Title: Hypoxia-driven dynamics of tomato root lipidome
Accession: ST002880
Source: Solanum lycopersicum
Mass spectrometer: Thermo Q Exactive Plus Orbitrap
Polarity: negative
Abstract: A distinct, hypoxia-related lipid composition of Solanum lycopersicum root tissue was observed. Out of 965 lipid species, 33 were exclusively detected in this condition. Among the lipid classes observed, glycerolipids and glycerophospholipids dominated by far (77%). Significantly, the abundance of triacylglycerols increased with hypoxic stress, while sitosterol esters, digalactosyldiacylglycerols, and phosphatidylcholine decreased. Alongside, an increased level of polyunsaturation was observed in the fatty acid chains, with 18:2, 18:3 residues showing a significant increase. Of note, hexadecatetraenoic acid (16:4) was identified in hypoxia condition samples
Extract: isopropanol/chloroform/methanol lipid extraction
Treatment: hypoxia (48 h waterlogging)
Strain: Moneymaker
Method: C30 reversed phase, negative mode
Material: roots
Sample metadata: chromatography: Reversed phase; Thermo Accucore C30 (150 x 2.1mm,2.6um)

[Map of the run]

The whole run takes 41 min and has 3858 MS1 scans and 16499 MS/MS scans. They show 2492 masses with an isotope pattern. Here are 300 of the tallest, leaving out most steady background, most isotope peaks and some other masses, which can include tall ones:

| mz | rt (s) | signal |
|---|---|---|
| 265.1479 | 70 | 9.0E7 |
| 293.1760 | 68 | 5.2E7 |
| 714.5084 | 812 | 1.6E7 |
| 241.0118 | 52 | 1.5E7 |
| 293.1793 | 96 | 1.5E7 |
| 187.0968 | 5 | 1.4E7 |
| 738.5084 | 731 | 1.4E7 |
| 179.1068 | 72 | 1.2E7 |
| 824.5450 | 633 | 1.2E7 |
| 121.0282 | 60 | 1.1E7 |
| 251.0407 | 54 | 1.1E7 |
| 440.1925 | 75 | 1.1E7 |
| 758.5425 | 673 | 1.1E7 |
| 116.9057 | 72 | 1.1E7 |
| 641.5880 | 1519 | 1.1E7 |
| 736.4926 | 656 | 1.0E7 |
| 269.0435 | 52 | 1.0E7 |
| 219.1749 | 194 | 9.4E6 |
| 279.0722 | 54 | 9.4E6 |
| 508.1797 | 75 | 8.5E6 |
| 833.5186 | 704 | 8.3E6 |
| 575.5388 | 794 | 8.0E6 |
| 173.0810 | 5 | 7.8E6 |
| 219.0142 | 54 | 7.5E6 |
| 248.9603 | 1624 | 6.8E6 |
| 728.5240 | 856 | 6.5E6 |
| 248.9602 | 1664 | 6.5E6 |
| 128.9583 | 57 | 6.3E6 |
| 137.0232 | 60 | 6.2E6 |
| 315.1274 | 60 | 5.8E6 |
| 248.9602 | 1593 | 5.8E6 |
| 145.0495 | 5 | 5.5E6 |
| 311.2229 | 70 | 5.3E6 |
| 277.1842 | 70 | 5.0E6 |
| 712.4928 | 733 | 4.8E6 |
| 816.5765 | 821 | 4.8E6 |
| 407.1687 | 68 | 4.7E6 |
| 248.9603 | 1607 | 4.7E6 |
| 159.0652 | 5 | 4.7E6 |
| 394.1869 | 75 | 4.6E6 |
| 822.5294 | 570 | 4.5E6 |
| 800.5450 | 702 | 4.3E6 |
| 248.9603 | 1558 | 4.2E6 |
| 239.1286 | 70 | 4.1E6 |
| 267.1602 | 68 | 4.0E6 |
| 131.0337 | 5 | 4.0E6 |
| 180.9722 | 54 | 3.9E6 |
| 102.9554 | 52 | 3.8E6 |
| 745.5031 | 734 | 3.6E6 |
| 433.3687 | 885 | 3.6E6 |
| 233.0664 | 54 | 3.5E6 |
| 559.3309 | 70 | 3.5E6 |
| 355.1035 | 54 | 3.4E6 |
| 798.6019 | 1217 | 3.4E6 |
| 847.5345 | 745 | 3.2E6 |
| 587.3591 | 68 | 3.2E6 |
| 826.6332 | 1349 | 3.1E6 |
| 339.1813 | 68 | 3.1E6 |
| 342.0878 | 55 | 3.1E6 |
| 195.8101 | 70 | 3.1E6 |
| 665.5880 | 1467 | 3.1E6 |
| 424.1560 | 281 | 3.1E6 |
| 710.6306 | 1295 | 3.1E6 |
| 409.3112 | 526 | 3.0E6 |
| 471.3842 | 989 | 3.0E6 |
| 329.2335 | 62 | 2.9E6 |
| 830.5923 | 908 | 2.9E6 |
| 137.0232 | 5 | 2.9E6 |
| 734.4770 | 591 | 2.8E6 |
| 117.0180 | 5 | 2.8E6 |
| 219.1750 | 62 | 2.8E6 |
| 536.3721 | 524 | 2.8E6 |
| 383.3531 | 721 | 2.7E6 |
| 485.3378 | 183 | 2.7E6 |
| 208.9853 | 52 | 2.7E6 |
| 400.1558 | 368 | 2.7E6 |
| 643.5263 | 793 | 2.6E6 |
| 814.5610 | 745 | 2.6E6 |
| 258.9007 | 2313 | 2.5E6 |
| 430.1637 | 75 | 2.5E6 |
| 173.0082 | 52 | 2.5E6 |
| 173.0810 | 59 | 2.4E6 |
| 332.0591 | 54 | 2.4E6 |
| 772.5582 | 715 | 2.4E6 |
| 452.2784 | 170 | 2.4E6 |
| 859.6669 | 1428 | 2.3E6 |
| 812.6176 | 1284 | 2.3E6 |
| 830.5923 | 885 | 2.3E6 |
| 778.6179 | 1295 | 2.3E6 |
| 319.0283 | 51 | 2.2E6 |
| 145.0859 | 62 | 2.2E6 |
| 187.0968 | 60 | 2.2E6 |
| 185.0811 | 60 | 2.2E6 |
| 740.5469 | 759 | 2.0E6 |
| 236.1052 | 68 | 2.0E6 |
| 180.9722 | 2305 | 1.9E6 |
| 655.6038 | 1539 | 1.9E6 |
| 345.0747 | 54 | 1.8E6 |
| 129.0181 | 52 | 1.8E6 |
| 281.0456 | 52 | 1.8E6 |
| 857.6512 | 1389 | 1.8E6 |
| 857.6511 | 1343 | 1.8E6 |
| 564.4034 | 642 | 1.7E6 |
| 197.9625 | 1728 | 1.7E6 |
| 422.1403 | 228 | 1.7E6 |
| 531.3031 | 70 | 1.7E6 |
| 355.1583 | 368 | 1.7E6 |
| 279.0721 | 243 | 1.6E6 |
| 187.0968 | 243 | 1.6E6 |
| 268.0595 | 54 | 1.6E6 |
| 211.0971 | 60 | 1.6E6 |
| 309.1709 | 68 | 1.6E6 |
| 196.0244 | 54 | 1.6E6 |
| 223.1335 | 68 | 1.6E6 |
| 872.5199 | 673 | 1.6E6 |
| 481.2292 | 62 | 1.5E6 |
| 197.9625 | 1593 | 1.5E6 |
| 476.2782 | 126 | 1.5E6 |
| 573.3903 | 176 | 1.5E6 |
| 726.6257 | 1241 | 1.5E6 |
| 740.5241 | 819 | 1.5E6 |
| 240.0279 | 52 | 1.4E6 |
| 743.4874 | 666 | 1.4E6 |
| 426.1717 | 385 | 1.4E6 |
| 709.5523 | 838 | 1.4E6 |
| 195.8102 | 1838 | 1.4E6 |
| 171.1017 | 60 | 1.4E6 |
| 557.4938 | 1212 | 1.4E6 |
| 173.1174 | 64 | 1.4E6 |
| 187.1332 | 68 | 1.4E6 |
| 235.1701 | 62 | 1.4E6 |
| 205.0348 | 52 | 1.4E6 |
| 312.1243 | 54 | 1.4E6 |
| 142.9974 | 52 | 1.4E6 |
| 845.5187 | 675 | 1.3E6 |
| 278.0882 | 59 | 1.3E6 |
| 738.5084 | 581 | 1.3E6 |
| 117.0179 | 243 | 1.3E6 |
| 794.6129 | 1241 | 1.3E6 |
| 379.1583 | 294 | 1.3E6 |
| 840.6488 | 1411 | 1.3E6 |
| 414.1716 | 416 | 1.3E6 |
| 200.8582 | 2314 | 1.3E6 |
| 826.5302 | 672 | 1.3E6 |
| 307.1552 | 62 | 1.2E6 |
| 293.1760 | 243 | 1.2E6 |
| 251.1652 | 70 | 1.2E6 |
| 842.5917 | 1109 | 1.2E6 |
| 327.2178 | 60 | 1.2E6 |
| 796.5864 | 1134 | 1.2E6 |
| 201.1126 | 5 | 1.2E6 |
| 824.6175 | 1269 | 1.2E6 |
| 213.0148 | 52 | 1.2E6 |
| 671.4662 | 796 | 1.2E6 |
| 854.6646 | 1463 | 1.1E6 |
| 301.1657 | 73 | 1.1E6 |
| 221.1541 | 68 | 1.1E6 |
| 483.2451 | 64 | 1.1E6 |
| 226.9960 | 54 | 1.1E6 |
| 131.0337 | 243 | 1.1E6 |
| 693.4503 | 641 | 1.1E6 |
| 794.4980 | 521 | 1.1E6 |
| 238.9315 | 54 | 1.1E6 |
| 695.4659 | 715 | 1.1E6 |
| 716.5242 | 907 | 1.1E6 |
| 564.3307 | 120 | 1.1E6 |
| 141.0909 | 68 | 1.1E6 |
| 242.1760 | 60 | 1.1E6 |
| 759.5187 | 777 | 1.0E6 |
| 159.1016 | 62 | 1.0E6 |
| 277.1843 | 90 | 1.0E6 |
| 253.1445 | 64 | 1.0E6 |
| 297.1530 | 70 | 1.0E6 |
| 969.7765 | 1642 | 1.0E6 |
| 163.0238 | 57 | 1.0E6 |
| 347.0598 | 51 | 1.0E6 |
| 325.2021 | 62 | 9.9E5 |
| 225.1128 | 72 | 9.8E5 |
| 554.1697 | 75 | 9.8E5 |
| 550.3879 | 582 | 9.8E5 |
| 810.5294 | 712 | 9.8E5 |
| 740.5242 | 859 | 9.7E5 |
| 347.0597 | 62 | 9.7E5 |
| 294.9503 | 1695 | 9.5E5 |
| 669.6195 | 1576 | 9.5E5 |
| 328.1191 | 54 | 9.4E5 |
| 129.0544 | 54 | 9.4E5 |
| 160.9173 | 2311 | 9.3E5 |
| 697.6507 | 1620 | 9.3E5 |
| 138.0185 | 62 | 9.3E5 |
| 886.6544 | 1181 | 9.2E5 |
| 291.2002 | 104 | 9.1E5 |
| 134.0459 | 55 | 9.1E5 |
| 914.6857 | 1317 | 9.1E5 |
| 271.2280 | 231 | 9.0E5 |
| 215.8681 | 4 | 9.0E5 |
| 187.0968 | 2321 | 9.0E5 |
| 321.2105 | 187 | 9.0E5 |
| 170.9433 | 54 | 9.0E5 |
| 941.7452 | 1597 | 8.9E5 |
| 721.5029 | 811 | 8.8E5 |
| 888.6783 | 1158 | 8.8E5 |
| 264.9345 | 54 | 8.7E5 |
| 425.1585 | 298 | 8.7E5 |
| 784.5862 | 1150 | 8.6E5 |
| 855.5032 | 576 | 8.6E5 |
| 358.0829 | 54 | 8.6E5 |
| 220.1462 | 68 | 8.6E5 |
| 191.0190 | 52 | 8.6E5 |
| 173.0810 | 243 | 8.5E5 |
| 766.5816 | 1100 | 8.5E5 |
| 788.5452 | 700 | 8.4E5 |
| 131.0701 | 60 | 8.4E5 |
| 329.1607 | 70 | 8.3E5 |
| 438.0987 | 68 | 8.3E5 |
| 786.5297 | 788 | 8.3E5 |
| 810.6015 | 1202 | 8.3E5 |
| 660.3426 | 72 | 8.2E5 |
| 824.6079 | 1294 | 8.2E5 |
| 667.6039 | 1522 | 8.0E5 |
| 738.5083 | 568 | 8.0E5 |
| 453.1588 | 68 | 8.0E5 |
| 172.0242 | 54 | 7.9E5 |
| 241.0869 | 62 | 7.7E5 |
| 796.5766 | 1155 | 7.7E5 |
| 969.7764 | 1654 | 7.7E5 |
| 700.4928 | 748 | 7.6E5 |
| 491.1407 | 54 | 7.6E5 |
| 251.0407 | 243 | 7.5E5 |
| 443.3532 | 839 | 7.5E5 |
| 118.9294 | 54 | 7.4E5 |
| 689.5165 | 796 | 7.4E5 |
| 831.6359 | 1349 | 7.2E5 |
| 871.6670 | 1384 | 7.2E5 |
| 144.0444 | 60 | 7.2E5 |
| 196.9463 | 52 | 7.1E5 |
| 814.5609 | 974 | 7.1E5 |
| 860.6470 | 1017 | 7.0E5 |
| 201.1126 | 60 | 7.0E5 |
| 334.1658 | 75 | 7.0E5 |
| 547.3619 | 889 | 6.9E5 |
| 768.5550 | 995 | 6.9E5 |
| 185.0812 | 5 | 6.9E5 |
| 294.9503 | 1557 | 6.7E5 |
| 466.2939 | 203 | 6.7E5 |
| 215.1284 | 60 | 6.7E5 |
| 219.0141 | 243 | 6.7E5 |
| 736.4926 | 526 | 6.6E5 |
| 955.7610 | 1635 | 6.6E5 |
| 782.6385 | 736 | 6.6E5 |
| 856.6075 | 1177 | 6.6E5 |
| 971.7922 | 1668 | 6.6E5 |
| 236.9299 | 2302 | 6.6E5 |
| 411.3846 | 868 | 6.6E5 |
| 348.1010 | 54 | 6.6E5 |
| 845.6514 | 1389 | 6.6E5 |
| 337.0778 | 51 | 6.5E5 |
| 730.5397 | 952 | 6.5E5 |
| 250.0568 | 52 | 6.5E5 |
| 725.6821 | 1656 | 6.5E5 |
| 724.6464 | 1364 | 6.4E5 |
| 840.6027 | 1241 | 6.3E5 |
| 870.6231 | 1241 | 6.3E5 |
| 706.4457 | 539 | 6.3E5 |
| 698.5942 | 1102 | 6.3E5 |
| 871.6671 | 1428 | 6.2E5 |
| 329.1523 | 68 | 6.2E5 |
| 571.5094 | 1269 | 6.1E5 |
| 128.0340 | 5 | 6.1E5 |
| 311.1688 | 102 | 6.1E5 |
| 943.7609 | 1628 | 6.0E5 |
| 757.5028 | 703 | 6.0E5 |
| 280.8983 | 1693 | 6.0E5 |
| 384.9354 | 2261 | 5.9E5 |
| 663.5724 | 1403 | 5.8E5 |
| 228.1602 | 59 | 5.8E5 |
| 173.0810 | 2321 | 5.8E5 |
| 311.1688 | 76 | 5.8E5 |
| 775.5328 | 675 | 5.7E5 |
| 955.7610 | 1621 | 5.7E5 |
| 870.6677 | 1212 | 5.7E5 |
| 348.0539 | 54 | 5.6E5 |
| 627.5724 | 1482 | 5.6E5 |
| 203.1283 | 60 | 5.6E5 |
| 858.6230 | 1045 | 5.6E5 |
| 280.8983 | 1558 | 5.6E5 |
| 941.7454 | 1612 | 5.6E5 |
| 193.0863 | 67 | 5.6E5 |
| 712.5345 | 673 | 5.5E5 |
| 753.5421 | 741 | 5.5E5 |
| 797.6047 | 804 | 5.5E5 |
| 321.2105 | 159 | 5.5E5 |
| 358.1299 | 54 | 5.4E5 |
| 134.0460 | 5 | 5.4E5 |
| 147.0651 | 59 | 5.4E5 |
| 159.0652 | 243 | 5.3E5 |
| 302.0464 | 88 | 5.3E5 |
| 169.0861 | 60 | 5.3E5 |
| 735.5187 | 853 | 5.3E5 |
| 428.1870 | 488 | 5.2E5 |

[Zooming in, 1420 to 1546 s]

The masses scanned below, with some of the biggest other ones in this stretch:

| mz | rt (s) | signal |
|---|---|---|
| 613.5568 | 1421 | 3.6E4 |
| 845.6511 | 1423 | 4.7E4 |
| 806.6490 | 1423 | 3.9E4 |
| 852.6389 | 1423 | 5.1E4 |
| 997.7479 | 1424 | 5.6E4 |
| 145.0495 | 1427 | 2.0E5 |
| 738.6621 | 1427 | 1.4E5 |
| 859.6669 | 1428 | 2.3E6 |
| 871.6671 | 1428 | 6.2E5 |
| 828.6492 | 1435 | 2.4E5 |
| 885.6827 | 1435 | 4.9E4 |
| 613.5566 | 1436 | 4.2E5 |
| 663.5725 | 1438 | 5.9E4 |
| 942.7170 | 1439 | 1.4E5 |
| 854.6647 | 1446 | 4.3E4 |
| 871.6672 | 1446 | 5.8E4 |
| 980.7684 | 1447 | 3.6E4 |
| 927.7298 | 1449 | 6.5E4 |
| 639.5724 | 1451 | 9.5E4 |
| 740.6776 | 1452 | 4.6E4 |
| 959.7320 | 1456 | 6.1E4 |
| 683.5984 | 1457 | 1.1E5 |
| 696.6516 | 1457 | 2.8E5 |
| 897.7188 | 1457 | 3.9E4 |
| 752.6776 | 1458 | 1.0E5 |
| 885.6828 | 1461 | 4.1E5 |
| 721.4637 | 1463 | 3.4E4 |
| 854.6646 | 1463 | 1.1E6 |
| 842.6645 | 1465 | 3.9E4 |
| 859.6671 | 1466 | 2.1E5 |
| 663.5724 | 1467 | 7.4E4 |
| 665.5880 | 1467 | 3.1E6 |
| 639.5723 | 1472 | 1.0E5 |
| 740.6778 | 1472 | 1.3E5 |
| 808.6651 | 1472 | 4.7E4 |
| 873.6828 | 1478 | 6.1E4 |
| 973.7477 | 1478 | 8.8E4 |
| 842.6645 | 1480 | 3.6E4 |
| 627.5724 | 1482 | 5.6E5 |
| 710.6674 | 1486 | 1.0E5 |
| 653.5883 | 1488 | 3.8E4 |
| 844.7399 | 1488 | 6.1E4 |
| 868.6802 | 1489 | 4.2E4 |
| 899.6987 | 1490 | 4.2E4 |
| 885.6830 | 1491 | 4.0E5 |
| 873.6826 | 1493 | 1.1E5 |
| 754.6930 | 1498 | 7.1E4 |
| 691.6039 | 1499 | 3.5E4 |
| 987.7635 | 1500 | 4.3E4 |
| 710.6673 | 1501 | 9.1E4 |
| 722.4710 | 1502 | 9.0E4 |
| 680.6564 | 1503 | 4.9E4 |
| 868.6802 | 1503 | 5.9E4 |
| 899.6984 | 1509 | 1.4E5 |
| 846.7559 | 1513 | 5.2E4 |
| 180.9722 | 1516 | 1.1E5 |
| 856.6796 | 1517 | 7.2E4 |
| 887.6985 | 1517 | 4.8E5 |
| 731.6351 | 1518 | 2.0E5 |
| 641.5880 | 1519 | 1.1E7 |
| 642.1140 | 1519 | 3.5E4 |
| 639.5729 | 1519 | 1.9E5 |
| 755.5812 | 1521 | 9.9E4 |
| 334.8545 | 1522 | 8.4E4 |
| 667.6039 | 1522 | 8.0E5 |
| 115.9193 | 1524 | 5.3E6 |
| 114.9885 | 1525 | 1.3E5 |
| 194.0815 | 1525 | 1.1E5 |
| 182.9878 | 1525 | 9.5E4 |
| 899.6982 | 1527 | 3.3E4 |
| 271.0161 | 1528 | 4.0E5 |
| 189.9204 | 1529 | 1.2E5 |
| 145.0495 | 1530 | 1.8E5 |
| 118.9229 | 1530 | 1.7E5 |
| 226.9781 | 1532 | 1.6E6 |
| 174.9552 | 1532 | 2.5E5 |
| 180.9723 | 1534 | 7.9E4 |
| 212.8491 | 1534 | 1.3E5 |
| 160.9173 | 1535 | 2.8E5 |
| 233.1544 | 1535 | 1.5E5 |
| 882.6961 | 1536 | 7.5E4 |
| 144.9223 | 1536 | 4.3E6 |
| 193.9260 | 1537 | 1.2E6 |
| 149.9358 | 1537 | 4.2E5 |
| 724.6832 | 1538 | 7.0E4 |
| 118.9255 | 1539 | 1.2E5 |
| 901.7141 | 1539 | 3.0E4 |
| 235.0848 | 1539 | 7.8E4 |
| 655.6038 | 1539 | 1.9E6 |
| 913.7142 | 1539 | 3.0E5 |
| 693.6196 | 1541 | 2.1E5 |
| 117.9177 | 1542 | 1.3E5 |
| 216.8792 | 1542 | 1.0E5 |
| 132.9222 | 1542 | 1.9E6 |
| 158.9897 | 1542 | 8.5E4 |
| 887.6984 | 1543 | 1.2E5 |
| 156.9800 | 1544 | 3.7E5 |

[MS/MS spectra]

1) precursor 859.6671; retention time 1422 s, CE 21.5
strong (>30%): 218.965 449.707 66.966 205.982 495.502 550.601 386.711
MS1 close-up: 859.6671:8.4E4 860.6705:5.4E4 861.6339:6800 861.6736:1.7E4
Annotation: Best ion formula, uncertain: C52H91O9-. A better scan would help confirm this. Much of the strong signal is not assigned to this ion.

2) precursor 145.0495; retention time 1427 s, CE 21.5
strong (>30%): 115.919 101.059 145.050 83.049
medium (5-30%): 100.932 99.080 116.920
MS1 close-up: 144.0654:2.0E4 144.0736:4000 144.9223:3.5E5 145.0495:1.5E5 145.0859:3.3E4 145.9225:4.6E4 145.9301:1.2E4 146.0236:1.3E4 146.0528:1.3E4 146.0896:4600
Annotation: Reads as inorganic or metal-containing ion. A better scan would help confirm this. Estimated probability 0.78. The spectrum may be mixed.

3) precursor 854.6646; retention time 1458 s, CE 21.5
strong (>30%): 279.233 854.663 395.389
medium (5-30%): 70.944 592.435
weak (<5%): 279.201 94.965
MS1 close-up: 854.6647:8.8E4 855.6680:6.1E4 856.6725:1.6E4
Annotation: C49H93NO8P-; most likely C49H94NO8P as [M-H]-. No structure assigned. Estimated probability 0.99.
Peak formulas, by exact mass:
  279.233 C18H31O2-
  395.389 C26H51O2-
  592.435 C31H63NO7P-
  854.663 precursor

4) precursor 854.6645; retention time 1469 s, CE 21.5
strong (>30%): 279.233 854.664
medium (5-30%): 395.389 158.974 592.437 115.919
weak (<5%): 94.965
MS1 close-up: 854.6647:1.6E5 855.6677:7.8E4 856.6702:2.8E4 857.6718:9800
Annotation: C49H93NO8P-; most likely C49H94NO8P as [M-H]-. No structure assigned. Estimated probability 0.99.
Peak formulas, by exact mass:
  279.233 C18H31O2-
  395.389 C26H51O2-
  854.664 precursor

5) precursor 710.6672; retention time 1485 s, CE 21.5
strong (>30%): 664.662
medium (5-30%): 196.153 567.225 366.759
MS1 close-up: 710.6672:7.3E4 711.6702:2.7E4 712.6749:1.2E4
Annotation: Ion formula C44H88NO5-; adduct and structure open. Estimated probability 0.99. Likely class: Sphingolipids.
Peak formulas, by exact mass:
  664.662 C43H86NO3-

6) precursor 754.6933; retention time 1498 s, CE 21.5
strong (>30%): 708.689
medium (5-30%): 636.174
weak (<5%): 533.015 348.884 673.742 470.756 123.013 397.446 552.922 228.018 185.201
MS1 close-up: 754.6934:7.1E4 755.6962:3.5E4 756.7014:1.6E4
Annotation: Ion formula C46H92NO6-; adduct and structure open. Estimated probability 0.98. Likely class: Sphingolipids.
Peak formulas, by exact mass:
  708.689 C45H90NO4-

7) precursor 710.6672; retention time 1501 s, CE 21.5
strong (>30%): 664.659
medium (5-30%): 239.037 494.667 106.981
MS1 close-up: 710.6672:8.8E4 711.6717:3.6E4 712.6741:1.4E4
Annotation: Ion formula C44H88NO5-; adduct and structure open. Estimated probability 0.99. Likely class: Sphingolipids.
Peak formulas, by exact mass:
  664.659 C43H86NO3-

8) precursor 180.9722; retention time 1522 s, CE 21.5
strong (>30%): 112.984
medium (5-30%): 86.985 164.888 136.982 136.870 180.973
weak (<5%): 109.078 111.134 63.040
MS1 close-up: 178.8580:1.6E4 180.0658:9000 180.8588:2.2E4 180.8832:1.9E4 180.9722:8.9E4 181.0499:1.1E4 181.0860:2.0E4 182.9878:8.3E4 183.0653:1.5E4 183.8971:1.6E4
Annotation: Reads as inorganic or metal-containing ion. Estimated probability 0.80.

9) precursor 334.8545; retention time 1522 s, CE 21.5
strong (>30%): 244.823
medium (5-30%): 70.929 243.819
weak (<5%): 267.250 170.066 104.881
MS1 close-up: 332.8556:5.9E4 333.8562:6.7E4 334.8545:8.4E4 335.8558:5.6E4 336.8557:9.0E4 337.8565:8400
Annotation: Reads as inorganic or metal-containing ion. Estimated probability 0.80.

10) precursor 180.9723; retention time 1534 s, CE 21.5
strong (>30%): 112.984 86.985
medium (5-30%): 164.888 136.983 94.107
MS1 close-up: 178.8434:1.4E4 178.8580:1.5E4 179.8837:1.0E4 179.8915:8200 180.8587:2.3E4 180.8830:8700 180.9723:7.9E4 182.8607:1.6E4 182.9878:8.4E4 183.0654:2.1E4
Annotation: Reads as inorganic or metal-containing ion. Estimated probability 0.80.

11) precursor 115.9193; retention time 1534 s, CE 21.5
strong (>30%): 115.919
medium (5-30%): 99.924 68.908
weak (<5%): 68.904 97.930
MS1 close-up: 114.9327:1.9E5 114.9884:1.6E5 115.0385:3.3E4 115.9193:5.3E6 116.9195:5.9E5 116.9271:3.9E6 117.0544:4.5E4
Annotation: Reads as inorganic or metal-containing ion. Estimated probability 0.80.

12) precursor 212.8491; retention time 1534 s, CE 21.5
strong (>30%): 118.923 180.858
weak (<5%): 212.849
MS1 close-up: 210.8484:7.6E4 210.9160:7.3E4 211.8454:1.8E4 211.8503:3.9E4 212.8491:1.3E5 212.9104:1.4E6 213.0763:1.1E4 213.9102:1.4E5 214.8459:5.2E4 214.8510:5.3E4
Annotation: Reads as inorganic or metal-containing ion. Estimated probability 0.80. The spectrum may be mixed.

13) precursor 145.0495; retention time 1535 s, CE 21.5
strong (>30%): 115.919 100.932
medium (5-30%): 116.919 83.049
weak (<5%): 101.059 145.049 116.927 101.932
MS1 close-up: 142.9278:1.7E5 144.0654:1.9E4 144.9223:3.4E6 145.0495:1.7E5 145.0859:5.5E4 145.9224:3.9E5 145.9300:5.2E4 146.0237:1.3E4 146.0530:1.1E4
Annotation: Reads as inorganic or metal-containing ion. Estimated probability 0.80. The spectrum may be mixed.

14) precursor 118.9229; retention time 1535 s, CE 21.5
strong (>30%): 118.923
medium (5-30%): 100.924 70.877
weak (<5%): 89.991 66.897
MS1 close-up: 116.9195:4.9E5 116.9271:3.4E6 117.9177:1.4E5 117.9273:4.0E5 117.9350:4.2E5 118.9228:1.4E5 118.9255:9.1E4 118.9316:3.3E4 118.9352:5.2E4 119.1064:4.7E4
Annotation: Reads as inorganic or metal-containing ion. Estimated probability 0.65. The spectrum may be mixed.

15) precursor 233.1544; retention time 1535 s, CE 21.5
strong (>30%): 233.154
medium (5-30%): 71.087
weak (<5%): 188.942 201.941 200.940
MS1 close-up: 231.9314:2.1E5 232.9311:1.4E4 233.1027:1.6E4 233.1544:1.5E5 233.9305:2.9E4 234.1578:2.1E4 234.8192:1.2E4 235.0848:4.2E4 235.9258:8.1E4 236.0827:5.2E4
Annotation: Best ion formula, uncertain: C15H21O2-.

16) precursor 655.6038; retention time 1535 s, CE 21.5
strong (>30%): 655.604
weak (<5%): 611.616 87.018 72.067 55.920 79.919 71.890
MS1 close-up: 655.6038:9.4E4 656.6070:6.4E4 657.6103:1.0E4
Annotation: Reads as inorganic or metal-containing ion. Estimated probability 0.65.

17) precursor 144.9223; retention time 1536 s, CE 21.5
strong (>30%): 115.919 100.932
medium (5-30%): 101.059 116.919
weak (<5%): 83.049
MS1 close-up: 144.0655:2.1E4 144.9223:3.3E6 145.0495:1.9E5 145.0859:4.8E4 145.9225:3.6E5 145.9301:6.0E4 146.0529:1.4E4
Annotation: Reads as inorganic or metal-containing ion. Estimated probability 0.80.

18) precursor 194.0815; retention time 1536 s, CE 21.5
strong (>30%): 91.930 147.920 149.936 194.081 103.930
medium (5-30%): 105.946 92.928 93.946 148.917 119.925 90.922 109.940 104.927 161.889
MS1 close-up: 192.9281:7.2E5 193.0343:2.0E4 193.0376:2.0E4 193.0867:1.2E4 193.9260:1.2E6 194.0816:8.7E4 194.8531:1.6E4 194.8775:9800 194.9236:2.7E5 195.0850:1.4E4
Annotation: Reads as inorganic or metal-containing ion. Estimated probability 0.80. The spectrum may be mixed.

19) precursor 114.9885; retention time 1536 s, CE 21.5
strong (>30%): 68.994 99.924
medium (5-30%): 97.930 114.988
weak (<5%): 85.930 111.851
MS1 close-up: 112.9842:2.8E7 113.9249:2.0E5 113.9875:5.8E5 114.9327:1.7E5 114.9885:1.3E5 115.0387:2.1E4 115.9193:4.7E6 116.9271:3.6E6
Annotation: Reads as inorganic or metal-containing ion. A better scan would help confirm this. Estimated probability 0.76. The spectrum may be mixed.

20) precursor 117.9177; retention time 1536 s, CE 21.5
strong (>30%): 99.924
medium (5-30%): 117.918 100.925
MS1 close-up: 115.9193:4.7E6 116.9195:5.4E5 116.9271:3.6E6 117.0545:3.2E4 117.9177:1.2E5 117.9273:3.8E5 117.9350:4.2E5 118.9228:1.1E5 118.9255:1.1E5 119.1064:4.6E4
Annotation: Reads as inorganic or metal-containing ion. A better scan would help confirm this. Estimated probability 0.78. The spectrum may be mixed.

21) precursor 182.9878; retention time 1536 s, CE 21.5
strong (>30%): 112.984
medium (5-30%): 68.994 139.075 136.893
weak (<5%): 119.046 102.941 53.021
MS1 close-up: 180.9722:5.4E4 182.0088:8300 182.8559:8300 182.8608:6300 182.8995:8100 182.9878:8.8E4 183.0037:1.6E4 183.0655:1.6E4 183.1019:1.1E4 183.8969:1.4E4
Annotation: Reads as inorganic or metal-containing ion. A better scan would help confirm this. Estimated probability 0.78.

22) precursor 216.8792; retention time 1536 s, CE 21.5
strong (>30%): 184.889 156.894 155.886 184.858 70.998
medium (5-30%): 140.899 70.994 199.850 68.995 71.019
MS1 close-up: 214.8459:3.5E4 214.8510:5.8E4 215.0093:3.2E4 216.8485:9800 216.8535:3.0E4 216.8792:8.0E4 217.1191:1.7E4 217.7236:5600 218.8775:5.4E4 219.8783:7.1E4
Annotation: Reads as inorganic or metal-containing ion. Estimated probability 0.80.

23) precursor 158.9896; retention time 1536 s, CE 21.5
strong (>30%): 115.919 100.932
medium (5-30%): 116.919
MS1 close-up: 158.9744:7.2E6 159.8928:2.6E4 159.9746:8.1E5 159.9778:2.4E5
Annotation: Reads as inorganic or metal-containing ion. Estimated probability 0.80. The spectrum may be mixed.

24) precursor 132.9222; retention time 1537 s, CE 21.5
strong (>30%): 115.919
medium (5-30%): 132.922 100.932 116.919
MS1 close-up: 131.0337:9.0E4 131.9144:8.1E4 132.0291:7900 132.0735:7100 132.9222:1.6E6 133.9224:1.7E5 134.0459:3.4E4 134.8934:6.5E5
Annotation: Reads as inorganic or metal-containing ion. A better scan would help confirm this. Estimated probability 0.78.

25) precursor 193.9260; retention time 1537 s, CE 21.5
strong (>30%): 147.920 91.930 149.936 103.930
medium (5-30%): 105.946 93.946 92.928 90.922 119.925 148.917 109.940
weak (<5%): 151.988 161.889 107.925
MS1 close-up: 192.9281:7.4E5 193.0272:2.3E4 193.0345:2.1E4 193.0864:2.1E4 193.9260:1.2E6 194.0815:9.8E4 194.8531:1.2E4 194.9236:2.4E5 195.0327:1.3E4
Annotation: Reads as inorganic or metal-containing ion. Estimated probability 0.80.

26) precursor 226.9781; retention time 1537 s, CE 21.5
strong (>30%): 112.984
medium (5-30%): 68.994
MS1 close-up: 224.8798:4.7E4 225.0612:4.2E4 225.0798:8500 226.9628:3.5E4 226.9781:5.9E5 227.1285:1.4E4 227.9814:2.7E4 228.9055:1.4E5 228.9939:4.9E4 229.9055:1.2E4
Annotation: Reads as inorganic or metal-containing ion. A better scan would help confirm this. Estimated probability 0.78.

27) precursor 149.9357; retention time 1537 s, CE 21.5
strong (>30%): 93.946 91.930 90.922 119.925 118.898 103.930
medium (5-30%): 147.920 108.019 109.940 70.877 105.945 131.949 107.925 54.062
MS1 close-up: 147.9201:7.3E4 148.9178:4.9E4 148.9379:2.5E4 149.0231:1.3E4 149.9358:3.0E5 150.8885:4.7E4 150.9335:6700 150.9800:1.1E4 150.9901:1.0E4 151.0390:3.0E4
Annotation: Reads as inorganic or metal-containing ion. Estimated probability 0.80.

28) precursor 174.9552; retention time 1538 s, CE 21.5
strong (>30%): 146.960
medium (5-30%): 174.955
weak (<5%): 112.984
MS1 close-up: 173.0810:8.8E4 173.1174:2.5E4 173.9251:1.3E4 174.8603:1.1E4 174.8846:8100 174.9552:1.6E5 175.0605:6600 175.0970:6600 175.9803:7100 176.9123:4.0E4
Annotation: Best ion formula, uncertain: C4ClN2O4-. Estimated probability 0.63.
Chance of each structure for C4HClN2O4 [M-H]-:
  1-chloro-1,3-diazinane-2,4,5,6-tetrone, O=C1NC(=O)N(Cl)C(=O)C1=O (13%)
  O=C1NC(=O)C(=O)N(Cl)C1=O (in silico) (9%)
  not listed (78%)
Peak formulas, by exact mass:
  146.960 C3ClN2O3-
  174.955 precursor

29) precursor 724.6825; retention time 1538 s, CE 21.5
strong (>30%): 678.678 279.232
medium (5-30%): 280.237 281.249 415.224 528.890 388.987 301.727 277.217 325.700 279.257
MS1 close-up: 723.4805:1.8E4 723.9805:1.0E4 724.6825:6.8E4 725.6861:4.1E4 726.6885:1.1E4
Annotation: Ion formula C45H90NO5-; adduct and structure open.

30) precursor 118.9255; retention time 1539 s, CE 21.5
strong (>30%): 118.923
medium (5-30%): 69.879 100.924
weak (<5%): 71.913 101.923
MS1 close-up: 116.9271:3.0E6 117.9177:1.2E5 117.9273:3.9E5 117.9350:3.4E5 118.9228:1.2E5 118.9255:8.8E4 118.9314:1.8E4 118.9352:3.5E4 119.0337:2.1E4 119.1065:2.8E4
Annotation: Reads as inorganic or metal-containing ion. Estimated probability 0.65. The spectrum may be mixed.

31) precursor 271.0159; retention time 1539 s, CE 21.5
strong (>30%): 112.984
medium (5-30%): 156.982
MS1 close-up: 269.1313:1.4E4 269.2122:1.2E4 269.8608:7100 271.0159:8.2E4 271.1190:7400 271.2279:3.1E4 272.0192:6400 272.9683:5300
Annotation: Reads as inorganic or metal-containing ion. A better scan would help confirm this. Estimated probability 0.78.

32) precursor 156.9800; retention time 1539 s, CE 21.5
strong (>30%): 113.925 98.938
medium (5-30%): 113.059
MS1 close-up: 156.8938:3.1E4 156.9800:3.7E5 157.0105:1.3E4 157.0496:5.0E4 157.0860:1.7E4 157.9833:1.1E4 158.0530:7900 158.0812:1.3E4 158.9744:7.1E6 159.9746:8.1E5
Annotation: Reads as inorganic or metal-containing ion. Estimated probability 0.80.

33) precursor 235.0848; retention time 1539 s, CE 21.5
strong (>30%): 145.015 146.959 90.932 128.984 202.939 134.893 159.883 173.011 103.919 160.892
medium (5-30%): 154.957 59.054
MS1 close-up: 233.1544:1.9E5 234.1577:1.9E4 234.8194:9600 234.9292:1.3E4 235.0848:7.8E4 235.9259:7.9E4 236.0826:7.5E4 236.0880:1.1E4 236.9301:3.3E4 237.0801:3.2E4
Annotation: Reads as inorganic or metal-containing ion. A better scan would help confirm this. Estimated probability 0.78.

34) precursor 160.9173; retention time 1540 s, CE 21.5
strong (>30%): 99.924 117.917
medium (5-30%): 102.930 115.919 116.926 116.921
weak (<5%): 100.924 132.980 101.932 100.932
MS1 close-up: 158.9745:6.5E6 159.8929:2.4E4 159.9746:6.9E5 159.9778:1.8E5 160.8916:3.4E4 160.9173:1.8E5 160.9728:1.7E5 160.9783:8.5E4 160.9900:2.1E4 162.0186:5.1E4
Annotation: Reads as inorganic or metal-containing ion. Estimated probability 0.80. The spectrum may be mixed.

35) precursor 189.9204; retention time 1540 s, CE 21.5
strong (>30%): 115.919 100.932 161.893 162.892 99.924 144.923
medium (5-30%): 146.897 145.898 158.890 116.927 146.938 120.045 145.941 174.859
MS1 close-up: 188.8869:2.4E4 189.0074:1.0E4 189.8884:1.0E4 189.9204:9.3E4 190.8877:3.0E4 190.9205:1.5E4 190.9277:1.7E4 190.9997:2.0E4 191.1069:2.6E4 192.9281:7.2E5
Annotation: Reads as inorganic or metal-containing ion. Estimated probability 0.80.

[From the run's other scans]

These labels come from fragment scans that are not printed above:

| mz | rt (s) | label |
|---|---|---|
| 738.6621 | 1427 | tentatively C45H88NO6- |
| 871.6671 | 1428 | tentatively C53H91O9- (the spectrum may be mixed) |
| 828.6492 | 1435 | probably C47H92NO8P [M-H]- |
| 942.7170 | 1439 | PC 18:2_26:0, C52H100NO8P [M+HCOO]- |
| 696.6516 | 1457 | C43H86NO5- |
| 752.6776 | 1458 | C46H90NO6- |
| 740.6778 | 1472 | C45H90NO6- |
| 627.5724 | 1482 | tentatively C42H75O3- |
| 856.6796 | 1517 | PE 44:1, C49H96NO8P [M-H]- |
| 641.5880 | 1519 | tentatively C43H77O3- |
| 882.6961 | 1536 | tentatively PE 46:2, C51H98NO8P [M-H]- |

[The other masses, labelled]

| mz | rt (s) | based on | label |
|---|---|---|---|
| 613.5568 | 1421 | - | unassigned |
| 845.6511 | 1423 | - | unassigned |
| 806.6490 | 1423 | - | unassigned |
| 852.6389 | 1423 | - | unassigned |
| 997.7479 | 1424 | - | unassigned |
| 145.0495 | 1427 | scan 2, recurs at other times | probably an inorganic or metal-containing ion (perhaps background, or a peak's tail) |
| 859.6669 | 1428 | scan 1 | tentatively C52H91O9- (the spectrum may be mixed) |
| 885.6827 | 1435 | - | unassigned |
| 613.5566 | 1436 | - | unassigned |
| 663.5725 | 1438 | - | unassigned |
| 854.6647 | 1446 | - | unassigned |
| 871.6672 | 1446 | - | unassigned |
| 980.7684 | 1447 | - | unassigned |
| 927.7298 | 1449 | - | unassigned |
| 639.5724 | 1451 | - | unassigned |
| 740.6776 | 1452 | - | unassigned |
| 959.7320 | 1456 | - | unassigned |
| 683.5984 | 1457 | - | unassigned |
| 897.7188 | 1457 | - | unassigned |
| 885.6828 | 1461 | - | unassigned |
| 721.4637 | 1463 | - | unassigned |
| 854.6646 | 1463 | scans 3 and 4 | probably C49H94NO8P [M-H]- |
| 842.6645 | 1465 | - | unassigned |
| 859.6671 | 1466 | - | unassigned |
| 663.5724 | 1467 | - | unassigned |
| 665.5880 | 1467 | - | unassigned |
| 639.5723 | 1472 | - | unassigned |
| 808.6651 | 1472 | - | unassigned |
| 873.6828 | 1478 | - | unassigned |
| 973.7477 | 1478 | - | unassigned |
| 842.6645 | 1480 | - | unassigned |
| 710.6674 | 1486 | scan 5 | C44H88NO5- |
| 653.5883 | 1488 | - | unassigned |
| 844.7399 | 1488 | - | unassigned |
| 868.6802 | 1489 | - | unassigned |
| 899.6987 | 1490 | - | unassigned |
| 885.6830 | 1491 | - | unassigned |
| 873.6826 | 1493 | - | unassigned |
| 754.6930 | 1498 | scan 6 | C46H92NO6- |
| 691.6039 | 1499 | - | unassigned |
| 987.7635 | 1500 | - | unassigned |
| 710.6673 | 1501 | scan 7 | C44H88NO5- |
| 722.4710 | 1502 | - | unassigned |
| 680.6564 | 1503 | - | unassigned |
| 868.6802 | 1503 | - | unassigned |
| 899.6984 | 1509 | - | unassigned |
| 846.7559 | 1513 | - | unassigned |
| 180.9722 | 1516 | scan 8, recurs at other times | probably an inorganic or metal-containing ion (perhaps background, or a peak's tail) |
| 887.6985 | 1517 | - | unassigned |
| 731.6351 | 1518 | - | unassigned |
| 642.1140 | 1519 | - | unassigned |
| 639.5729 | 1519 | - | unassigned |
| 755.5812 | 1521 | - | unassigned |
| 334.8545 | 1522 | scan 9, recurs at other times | probably an inorganic or metal-containing ion (perhaps background, or a peak's tail) |
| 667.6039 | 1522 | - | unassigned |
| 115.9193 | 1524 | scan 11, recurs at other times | probably an inorganic or metal-containing ion (perhaps background, or a peak's tail) |
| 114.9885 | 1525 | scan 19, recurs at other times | probably an inorganic or metal-containing ion (perhaps background, or a peak's tail) |
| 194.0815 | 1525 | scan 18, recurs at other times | probably an inorganic or metal-containing ion (perhaps background, or a peak's tail) |
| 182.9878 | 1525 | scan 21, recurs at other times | probably an inorganic or metal-containing ion (perhaps background, or a peak's tail) |
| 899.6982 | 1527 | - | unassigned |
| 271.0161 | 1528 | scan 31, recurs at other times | probably an inorganic or metal-containing ion (perhaps background, or a peak's tail) |
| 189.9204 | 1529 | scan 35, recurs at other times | probably an inorganic or metal-containing ion (perhaps background, or a peak's tail) |
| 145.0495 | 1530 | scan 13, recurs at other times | probably an inorganic or metal-containing ion (perhaps background, or a peak's tail) |
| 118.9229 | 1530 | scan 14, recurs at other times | probably an inorganic or metal-containing ion (perhaps background, or a peak's tail) |
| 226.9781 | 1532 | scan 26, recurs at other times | probably an inorganic or metal-containing ion (perhaps background, or a peak's tail) |
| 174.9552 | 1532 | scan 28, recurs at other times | tentatively C4ClN2O4- (perhaps background, or a peak's tail) |
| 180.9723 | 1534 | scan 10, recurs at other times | probably an inorganic or metal-containing ion (perhaps background, or a peak's tail) |
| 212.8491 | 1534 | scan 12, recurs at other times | probably an inorganic or metal-containing ion (perhaps background, or a peak's tail) |
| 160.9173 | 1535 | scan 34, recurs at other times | probably an inorganic or metal-containing ion (perhaps background, or a peak's tail) |
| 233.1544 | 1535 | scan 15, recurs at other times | tentatively C15H21O2- (perhaps background, or a peak's tail) |
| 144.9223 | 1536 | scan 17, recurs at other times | probably an inorganic or metal-containing ion (perhaps background, or a peak's tail) |
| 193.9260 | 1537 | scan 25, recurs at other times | probably an inorganic or metal-containing ion (perhaps background, or a peak's tail) |
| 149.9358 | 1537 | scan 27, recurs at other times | probably an inorganic or metal-containing ion (perhaps background, or a peak's tail) |
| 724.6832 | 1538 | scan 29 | probably C45H90NO5- |
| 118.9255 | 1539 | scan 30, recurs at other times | probably an inorganic or metal-containing ion (perhaps background, or a peak's tail) |
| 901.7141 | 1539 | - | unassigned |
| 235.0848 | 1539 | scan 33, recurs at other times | probably an inorganic or metal-containing ion (perhaps background, or a peak's tail) |
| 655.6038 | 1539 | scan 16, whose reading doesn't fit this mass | unassigned |
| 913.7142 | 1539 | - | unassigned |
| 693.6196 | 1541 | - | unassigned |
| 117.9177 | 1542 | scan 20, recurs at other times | probably an inorganic or metal-containing ion (perhaps background, or a peak's tail) |
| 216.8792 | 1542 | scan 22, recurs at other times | probably an inorganic or metal-containing ion (perhaps background, or a peak's tail) |
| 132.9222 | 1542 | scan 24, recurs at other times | probably an inorganic or metal-containing ion (perhaps background, or a peak's tail) |
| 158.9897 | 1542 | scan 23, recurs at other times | probably an inorganic or metal-containing ion (perhaps background, or a peak's tail) |
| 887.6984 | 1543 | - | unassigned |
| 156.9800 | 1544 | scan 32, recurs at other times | probably an inorganic or metal-containing ion (perhaps background, or a peak's tail) |